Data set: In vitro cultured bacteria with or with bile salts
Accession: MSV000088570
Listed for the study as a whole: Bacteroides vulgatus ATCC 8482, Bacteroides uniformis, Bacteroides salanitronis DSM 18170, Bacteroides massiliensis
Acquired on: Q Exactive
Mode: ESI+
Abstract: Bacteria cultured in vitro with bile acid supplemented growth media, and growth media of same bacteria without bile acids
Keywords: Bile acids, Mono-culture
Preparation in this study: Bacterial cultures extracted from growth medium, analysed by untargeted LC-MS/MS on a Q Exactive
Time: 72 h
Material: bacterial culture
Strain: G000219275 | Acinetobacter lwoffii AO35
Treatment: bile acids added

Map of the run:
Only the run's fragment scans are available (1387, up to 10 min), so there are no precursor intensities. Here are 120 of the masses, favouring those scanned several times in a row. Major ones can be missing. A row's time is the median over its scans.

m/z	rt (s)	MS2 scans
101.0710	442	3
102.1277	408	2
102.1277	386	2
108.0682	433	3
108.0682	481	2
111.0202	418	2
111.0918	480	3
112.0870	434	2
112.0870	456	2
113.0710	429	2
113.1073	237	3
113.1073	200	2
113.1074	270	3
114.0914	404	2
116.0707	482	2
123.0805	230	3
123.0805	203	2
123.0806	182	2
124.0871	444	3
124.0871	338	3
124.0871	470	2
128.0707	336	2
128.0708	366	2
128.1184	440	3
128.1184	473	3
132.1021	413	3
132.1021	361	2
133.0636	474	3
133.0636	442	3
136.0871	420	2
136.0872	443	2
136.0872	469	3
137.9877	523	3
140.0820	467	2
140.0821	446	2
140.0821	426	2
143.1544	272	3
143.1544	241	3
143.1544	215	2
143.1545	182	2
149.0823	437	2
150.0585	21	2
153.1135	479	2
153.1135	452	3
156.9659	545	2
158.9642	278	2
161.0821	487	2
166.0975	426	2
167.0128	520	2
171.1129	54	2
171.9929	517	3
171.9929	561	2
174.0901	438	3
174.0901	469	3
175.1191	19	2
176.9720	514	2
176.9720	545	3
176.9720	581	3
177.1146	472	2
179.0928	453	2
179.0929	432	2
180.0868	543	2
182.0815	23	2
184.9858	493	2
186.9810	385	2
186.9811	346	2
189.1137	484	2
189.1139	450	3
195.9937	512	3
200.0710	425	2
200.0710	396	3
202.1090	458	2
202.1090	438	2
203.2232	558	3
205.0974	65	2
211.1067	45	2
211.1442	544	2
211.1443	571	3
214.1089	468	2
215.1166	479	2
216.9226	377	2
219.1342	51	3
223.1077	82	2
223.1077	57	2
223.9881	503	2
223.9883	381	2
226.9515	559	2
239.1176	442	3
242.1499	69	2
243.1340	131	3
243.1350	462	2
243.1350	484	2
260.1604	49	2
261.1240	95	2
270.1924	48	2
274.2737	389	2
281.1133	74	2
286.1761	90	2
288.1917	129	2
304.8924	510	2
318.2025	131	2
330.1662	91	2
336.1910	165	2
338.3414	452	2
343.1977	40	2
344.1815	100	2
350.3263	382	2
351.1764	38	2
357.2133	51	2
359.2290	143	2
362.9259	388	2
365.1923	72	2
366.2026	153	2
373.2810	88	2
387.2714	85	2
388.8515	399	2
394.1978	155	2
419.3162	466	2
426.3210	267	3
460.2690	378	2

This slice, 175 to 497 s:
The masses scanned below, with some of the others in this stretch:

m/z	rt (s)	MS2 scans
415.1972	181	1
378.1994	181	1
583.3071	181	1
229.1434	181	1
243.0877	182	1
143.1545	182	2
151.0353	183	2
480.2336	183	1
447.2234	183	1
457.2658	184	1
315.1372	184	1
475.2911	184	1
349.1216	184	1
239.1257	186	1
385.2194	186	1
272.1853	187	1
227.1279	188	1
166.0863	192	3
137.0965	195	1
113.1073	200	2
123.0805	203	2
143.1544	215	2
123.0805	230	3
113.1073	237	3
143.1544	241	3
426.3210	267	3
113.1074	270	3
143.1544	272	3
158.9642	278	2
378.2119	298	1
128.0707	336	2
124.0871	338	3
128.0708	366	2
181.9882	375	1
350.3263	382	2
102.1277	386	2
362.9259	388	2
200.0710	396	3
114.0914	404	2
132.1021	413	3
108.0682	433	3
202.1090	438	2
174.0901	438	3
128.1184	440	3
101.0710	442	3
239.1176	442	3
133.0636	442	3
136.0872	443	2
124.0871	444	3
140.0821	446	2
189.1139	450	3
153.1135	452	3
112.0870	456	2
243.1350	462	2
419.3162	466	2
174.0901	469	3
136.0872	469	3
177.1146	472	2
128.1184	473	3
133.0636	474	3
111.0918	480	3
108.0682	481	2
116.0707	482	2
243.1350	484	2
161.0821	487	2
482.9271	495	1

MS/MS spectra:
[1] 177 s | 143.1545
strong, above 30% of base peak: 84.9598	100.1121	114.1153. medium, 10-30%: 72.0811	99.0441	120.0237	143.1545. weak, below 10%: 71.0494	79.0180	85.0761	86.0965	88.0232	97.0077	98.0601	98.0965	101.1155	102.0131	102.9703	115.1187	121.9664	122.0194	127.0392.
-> Ion C8H19N2+, likely [M+H]+ of C8H18N2; structure open. Confidence 0.84.
Assigned peaks:
- 143.1545 precursor
- 100.1121 C6H14N+
- 98.0965 C6H12N+
- 85.0761 C4H9N2+
- 72.0811 C4H10N+

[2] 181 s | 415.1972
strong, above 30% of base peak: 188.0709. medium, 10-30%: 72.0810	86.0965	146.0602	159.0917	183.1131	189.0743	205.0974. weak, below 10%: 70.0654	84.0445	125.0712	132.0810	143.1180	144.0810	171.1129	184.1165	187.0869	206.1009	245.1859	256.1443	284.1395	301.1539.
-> Ion C21H27N4O5+, likely [M+H]+ of C21H26N4O5; structure open. Confidence 0.85.
Candidates for C21H26N4O5 [M+H]+, with the chance of each:
- CC(C)C(NC(=O)C1CCC(=O)N1)C(=O)NC(Cc1c[nH]c2ccccc12)C(=O)O (in silico), p=0.14
- other, p=0.86
Assigned peaks:
- 205.0974 C11H13N2O2+
- 188.0709 C11H10NO2+
- 183.1131 C9H15N2O2+
- 159.0917 C10H11N2+
- 146.0602 C9H8NO+
- 143.1180 C7H15N2O+
- 86.0965 C5H12N+
- 72.0810 C4H10N+
- 70.0654 C4H8N+

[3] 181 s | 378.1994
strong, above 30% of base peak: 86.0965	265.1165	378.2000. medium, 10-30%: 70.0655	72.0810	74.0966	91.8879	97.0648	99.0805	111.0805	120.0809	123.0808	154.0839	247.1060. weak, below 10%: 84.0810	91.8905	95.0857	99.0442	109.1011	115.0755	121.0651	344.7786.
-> Ion C17H29N3NaO5+, likely [M+Na]+ of C17H29N3O5; structure open. This scan alone may not settle the call. Confidence 0.91.
Assigned peaks:
- 378.2000 precursor
- 265.1165 C11H18N2NaO4+
- 247.1060 C11H16N2NaO3+
- 154.0839 C6H13NNaO2+
- 123.0808 C8H11O+
- 121.0651 C8H9O+
- 120.0809 C8H10N+
- 115.0755 C6H11O2+
- 111.0805 C7H11O+
- 109.1011 C8H13+
- 99.0805 C6H11O+
- 99.0442 C5H7O2+
- 97.0648 C6H9O+
- 95.0857 C7H11+
- 86.0965 C5H12N+
- 84.0810 C5H10N+
- 74.0966 C4H12N+
- 72.0810 C4H10N+
- 70.0655 C4H8N+

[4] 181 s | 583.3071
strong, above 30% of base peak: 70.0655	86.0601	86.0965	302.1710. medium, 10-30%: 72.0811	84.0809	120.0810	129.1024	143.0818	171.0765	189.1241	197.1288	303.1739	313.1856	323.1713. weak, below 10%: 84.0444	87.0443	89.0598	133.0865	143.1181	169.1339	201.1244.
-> Ion C26H43N6O9+, likely [M+H]+ of C26H42N6O9; structure open. Confidence 0.85.
Assigned peaks:
- 313.1856 C13H29O8+
- 302.1710 C13H24N3O5+
- 201.1244 C9H17N2O3+
- 197.1288 C10H17N2O2+
- 189.1241 C8H17N2O3+
- 171.0765 C7H11N2O3+
- 169.1339 C9H17N2O+
- 143.1181 C7H15N2O+
- 143.0818 C6H11N2O2+
- 133.0865 C6H13O3+
- 129.1024 C6H13N2O+
- 120.0810 C8H10N+
- 89.0598 C4H9O2+
- 87.0443 C4H7O2+
- 86.0965 C5H12N+
- 86.0601 C4H8NO+
- 84.0809 C5H10N+
- 84.0444 C4H6NO+
- 72.0811 C4H10N+
- 70.0655 C4H8N+

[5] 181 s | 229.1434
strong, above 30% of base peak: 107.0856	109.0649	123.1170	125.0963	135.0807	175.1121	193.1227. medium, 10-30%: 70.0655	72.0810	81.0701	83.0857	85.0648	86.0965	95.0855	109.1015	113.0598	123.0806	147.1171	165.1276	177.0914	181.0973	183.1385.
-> Mass differences fit 2 H2O to 193.1227, CH2O2 to 183.1385, 3 H2O to 175.1121, CH2O2 + H2O to 165.1276. Small ions: 165.1276 C11H17O+, 125.0963 C8H13O+, 123.1170 C9H15+, 123.0806 C8H11O+, 113.0598 C6H9O2+, 109.1015 C8H13+, 109.0649 C7H9O+, 107.0856 C8H11+, 95.0855 C7H11+, 86.0965 C5H12N+, 85.0648 C5H9O+, 83.0857 C6H11+, 81.0701 C6H9+, 72.0810 C4H10N+, 70.0655 C4H8N+. Often a marker: 86.0965 (leucine or isoleucine immonium), 70.0655 (proline immonium); isomers are possible. Formula: undetermined. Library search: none.

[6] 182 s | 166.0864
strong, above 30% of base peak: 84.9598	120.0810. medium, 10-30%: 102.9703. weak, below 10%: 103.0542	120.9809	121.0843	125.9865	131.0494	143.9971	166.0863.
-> Tentatively Phenylalanine, NC(Cc1ccccc1)C(=O)O (C9H11NO2, [M+H]+). Much of the strong signal is not assigned to this ion.

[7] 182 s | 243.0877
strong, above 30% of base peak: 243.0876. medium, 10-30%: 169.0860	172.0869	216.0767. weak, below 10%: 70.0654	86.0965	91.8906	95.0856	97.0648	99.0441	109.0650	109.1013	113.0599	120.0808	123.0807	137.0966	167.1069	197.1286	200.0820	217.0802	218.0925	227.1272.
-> Likely lumichrome, Cc1cc2nc3[nH]c(=O)[nH]c(=O)c3nc2cc1C or a close isomer (C12H10N4O2, [M+H]+).

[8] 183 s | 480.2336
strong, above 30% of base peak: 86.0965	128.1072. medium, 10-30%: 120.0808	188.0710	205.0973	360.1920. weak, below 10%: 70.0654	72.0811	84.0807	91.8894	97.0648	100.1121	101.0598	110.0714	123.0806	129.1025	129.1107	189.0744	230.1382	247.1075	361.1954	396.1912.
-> Ion C23H34N3O8+, likely [M+H]+ of C23H33N3O8; structure open. Confidence 0.77.
Assigned peaks:
- 396.1912 C22H26N3O4+
- 360.1920 C19H26N3O4+
- 247.1075 C13H15N2O3+
- 230.1382 C11H20NO4+
- 205.0973 C11H13N2O2+
- 188.0710 C11H10NO2+
- 129.1025 C6H13N2O+
- 128.1072 C7H14NO+
- 123.0806 C8H11O+
- 120.0808 C8H10N+
- 110.0714 C5H8N3+
- 101.0598 C5H9O2+
- 100.1121 C6H14N+
- 97.0648 C6H9O+
- 86.0965 C5H12N+
- 84.0807 C5H10N+
- 72.0811 C4H10N+
- 70.0654 C4H8N+

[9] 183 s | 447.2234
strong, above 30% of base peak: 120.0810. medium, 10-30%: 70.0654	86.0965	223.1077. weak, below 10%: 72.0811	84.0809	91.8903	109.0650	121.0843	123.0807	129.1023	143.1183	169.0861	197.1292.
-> Ion C22H31N4O6+, likely [M+H]+ of C22H30N4O6; structure open. Confidence 0.75.
Assigned peaks:
- 223.1077 C11H15N2O3+
- 169.0861 C9H13O3+
- 120.0810 C8H10N+
- 86.0965 C5H12N+
- 70.0654 C4H8N+

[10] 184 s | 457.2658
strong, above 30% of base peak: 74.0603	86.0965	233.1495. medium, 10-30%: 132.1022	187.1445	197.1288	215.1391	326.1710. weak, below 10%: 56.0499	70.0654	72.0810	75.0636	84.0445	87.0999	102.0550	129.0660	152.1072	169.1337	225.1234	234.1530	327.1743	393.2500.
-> Ion C21H37N4O7+, likely [M+H]+ of C21H36N4O7; structure open. Confidence 0.83.
Assigned peaks:
- 393.2500 C20H33N4O4+
- 326.1710 C15H24N3O5+
- 233.1495 C10H21N2O4+
- 225.1234 C11H17N2O3+
- 215.1391 C10H19N2O3+
- 197.1288 C10H17N2O2+
- 187.1445 C9H19N2O2+
- 169.1337 C9H17N2O+
- 132.1022 C6H14NO2+
- 129.0660 C5H9N2O2+
- 102.0550 C4H8NO2+
- 86.0965 C5H12N+
- 84.0445 C4H6NO+
- 74.0603 C3H8NO+
- 72.0810 C4H10N+
- 70.0654 C4H8N+
- 56.0499 C3H6N+

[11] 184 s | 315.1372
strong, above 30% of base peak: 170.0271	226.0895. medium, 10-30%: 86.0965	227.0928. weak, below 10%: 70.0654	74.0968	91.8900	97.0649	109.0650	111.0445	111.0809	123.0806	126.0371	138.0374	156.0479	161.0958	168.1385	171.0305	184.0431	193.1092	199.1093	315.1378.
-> Small ions: 123.0806 C8H11O+, 109.0650 C7H9O+, 97.0649 C6H9O+, 86.0965 C5H12N+. Tentative formulas, best first: C14H23N2O4S+, score 0.40. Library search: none.

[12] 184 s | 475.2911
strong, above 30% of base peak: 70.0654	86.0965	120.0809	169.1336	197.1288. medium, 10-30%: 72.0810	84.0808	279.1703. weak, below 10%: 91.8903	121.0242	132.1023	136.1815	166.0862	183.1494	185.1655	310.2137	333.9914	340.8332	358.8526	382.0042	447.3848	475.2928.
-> Ion C25H39N4O5+, likely [M+H]+ of C25H38N4O5; structure open. Confidence 0.89. Class: Polypeptides. This scan alone may not settle the call.
Candidates for C25H38N4O5 [M+H]+, with the chance of each:
- CCC(C)C(NC(=O)C1CCCN1C(=O)C(Cc1ccccc1)NC(=O)C(N)C(C)C)C(=O)O (in silico), p=0.11
- CC(C)CC(NC(=O)C1CCCN1C(=O)C(Cc1ccccc1)NC(=O)C(N)C(C)C)C(=O)O (in silico), p=0.04
- other, p=0.85
Assigned peaks:
- 475.2928 precursor
- 310.2137 C16H28N3O3+
- 279.1703 C15H23N2O3+
- 197.1288 C10H17N2O2+
- 185.1655 C10H21N2O+
- 183.1494 C10H19N2O+
- 169.1336 C9H17N2O+
- 166.0862 C9H12NO2+
- 132.1023 C6H14NO2+
- 121.0242 C2H5N2O4+
- 120.0809 C8H10N+
- 86.0965 C5H12N+
- 84.0808 C5H10N+
- 72.0810 C4H10N+
- 70.0654 C4H8N+

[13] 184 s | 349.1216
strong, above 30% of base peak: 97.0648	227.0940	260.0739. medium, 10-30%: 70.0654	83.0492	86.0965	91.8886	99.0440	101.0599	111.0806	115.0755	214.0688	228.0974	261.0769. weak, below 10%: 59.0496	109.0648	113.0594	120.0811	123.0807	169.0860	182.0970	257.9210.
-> Tentative formulas, best first: C17H21N2O4S+, score 0.79. The first would be C17H20N2O4S as [M+H]+. Under C17H21N2O4S+: assigned ions: 260.0739 C14H14NO2S+, 214.0688 C13H12NS+, 182.0970 C13H12N+, 169.0860 C9H13O3+, 123.0807 C8H11O+, 120.0811 C8H10N+, 115.0755 C6H11O2+, 113.0594 C6H9O2+, 111.0806 C7H11O+, 109.0648 C7H9O+, 101.0599 C5H9O2+, 99.0440 C5H7O2+, 97.0648 C6H9O+, 86.0965 C5H12N+, 83.0492 C5H7O+, 70.0654 C4H8N+, 59.0496 C3H7O+. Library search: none.

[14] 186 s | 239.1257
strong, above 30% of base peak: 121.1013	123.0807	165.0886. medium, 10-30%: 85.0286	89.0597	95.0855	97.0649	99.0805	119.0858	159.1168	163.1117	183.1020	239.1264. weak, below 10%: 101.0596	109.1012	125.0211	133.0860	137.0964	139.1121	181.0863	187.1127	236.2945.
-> Ion formula probably C11H20NaO4+. The call may need more than this one scan. Confidence 0.70.
Assigned peaks:
- 239.1264 precursor
- 183.1020 C10H15O3+
- 165.0886 C8H14NaO2+
- 163.1117 C11H15O+
- 139.1121 C9H15O+
- 137.0964 C9H13O+
- 133.0860 C6H13O3+
- 125.0211 C4H6NaO3+
- 123.0807 C8H11O+
- 121.1013 C9H13+
- 119.0858 C9H11+
- 109.1012 C8H13+
- 101.0596 C5H9O2+
- 99.0805 C6H11O+
- 97.0649 C6H9O+
- 95.0855 C7H11+
- 89.0597 C4H9O2+
- 85.0286 C4H5O2+

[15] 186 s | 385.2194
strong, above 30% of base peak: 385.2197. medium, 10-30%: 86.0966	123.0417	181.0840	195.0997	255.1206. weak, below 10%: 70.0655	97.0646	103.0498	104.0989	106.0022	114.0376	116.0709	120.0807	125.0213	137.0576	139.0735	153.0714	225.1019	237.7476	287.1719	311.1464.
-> Small ions: 120.0807 C8H10N+, 116.0709 C5H10NO2+, 103.0498 C3H7N2O2+, 86.0966 C5H12N+, 70.0655 C4H8N+. Often a marker: 120.0807 (phenylalanine immonium), 86.0966 (leucine or isoleucine immonium), 70.0655 (proline immonium); isomers are possible. Formula: undetermined. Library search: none.

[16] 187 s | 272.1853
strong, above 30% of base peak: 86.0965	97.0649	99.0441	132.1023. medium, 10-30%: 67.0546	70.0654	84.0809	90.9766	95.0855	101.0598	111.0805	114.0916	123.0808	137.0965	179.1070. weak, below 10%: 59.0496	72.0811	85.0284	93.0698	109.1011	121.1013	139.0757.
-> Ion formula probably C14H26NO4+. This scan alone may not settle the call. Confidence 0.81.
Assigned peaks:
- 179.1070 C11H15O2+
- 139.0757 C8H11O2+
- 137.0965 C9H13O+
- 123.0808 C8H11O+
- 121.1013 C9H13+
- 111.0805 C7H11O+
- 109.1011 C8H13+
- 101.0598 C5H9O2+
- 99.0441 C5H7O2+
- 97.0649 C6H9O+
- 95.0855 C7H11+
- 93.0698 C7H9+
- 85.0284 C4H5O2+
- 67.0546 C5H7+
- 59.0496 C3H7O+

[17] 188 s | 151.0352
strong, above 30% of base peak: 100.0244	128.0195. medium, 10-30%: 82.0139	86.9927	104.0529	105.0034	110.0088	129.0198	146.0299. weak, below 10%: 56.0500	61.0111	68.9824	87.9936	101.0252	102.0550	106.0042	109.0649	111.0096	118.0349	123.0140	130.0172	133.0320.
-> Probably not a sample metabolite as such: magnesium adduct ion, MgC5H7N2O2+. Confidence 0.79.

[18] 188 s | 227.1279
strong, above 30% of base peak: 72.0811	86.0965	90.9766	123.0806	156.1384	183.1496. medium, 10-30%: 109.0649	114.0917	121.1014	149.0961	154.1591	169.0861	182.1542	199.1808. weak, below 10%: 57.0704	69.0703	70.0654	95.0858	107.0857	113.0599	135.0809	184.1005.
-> Small ions: 149.0961 C10H13O+, 135.0809 C9H11O+, 123.0806 C8H11O+, 121.1014 C9H13+, 113.0599 C6H9O2+, 109.0649 C7H9O+, 107.0857 C8H11+, 95.0858 C7H11+, 86.0965 C5H12N+, 72.0811 C4H10N+, 70.0654 C4H8N+, 69.0703 C5H9+, 57.0704 C4H9+. Often a marker: 86.0965 (leucine or isoleucine immonium); isomers are possible. Formula: undetermined. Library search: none.

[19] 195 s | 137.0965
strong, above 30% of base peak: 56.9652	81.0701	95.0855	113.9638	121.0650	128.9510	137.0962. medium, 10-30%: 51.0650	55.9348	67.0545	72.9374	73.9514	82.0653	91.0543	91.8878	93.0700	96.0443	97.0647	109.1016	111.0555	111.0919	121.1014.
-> Composition C9H13O+; not identified further. This scan alone may not settle the call. Confidence 0.96.
Assigned peaks:
- 137.0962 precursor
- 121.0650 C8H9O+
- 109.1016 C8H13+
- 97.0647 C6H9O+
- 95.0855 C7H11+
- 93.0700 C7H9+
- 91.0543 C7H7+
- 81.0701 C6H9+
- 67.0545 C5H7+

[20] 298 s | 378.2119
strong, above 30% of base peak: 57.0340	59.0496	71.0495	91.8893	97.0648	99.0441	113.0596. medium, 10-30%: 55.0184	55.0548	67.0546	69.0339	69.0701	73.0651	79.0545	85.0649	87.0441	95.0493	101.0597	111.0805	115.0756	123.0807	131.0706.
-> Ion formula probably C17H32NO8+. Confidence 0.61.
Assigned peaks:
- 131.0706 C6H11O3+
- 123.0807 C8H11O+
- 115.0756 C6H11O2+
- 113.0596 C6H9O2+
- 111.0805 C7H11O+
- 101.0597 C5H9O2+
- 99.0441 C5H7O2+
- 97.0648 C6H9O+
- 95.0493 C6H7O+
- 87.0441 C4H7O2+
- 85.0649 C5H9O+
- 79.0545 C6H7+
- 73.0651 C4H9O+
- 71.0495 C4H7O+
- 69.0701 C5H9+
- 69.0339 C4H5O+
- 67.0546 C5H7+
- 59.0496 C3H7O+
- 57.0340 C3H5O+
- 55.0548 C4H7+
- 55.0184 C3H3O+

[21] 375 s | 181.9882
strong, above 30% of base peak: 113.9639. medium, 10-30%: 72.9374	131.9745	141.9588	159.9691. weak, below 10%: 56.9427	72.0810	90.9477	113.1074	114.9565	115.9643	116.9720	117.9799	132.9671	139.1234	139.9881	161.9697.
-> Reads as inorganic or metal-containing ion. Confidence 0.80.

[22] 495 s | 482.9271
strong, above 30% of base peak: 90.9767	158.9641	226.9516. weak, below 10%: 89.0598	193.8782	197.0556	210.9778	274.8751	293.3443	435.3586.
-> Reads as inorganic or metal-containing ion. Confidence 0.80.

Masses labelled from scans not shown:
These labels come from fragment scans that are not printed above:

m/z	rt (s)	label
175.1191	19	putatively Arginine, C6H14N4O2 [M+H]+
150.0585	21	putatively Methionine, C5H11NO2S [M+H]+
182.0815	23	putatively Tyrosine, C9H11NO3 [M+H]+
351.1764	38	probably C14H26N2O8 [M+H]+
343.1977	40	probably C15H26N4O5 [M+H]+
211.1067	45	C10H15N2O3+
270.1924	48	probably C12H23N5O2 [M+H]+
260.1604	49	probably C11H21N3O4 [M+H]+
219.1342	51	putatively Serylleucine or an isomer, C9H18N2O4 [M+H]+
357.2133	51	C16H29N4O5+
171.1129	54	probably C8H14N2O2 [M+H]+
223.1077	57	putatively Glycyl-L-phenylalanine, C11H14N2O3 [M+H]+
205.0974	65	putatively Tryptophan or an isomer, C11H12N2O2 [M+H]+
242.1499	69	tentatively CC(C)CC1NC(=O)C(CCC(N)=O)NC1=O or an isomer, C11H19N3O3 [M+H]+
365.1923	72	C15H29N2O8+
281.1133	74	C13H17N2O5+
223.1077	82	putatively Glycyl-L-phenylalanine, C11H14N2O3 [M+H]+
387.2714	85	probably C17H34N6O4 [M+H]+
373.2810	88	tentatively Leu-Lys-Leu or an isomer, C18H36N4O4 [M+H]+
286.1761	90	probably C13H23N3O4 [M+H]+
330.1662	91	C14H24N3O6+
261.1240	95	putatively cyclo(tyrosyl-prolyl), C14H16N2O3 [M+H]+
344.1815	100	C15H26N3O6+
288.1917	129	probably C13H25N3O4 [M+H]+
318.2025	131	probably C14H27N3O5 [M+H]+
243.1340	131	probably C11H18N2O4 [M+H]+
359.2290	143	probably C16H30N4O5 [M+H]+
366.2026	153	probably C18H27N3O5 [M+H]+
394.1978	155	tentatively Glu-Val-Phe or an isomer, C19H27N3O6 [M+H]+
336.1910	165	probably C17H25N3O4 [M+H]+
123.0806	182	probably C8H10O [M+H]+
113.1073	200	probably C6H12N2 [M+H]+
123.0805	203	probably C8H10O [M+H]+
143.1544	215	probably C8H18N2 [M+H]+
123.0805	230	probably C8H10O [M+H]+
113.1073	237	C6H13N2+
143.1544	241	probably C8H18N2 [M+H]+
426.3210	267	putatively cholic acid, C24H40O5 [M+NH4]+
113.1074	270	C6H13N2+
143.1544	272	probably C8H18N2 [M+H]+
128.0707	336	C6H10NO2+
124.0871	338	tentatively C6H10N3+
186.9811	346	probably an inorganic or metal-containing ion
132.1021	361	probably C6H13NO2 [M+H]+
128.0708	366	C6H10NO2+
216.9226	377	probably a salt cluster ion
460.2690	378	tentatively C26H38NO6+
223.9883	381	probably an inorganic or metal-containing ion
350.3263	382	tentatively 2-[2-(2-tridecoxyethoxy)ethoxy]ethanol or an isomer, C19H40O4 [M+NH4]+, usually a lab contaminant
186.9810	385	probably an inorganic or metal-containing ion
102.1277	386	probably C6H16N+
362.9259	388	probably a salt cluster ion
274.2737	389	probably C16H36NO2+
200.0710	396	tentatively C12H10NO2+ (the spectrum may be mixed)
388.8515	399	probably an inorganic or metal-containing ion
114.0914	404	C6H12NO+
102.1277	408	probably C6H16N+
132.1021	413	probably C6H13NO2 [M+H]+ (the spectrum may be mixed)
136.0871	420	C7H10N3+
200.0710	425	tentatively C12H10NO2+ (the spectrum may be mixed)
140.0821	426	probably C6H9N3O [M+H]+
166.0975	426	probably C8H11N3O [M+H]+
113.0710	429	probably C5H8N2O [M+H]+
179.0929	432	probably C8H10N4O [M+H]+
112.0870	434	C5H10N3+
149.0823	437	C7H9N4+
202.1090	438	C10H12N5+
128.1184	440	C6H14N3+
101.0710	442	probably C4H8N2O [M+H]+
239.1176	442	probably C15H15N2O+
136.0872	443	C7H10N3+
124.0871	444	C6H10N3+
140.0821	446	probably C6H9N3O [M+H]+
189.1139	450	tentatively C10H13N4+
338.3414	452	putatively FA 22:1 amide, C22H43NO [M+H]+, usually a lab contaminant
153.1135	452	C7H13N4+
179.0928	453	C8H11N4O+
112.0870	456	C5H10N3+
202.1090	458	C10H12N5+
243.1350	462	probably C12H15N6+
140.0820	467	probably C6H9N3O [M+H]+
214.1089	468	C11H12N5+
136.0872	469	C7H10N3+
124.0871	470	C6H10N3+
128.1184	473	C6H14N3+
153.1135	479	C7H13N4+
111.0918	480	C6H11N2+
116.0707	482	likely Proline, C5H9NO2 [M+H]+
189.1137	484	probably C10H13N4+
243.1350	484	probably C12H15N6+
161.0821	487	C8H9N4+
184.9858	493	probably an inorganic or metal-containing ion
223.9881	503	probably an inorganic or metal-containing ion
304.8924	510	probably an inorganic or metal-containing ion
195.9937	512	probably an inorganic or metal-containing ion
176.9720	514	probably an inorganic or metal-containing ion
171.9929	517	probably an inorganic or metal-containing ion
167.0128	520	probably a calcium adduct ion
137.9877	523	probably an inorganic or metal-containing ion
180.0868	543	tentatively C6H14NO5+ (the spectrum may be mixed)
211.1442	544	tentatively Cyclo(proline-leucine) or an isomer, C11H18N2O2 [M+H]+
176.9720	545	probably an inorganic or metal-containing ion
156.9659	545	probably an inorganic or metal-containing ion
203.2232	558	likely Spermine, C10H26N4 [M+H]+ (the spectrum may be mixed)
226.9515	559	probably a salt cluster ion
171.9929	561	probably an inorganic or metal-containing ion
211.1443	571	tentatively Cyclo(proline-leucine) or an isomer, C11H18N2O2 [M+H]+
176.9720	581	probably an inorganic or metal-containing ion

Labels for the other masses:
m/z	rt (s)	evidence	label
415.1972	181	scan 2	probably C21H26N4O5 [M+H]+
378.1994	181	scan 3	probably C17H29N3O5 [M+Na]+
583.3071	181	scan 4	probably C26H42N6O9 [M+H]+
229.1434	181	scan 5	unknown
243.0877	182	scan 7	likely lumichrome or an isomer, C12H10N4O2 [M+H]+
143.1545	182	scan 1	probably C8H18N2 [M+H]+
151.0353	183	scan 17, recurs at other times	probably a magnesium adduct ion (perhaps background, or a peak's tail)
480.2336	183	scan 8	probably C23H33N3O8 [M+H]+
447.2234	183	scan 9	probably C22H30N4O6 [M+H]+
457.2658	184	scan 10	probably C21H36N4O7 [M+H]+
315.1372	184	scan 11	unknown
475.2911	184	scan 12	probably C25H38N4O5 [M+H]+
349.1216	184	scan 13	unknown
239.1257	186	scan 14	tentatively C11H20NaO4+
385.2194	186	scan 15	unknown
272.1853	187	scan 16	tentatively C14H26NO4+
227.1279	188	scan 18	unknown
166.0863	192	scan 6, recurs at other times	tentatively Phenylalanine, C9H11NO2 [M+H]+ (the spectrum may be mixed) (perhaps background, or a peak's tail)
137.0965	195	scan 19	probably C9H13O+
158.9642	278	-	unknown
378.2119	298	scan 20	tentatively C17H32NO8+
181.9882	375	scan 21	probably an inorganic or metal-containing ion
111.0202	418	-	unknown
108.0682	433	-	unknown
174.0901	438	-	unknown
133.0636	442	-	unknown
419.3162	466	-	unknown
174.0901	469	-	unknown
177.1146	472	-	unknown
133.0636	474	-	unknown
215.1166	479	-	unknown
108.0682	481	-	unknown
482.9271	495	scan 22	probably an inorganic or metal-containing ion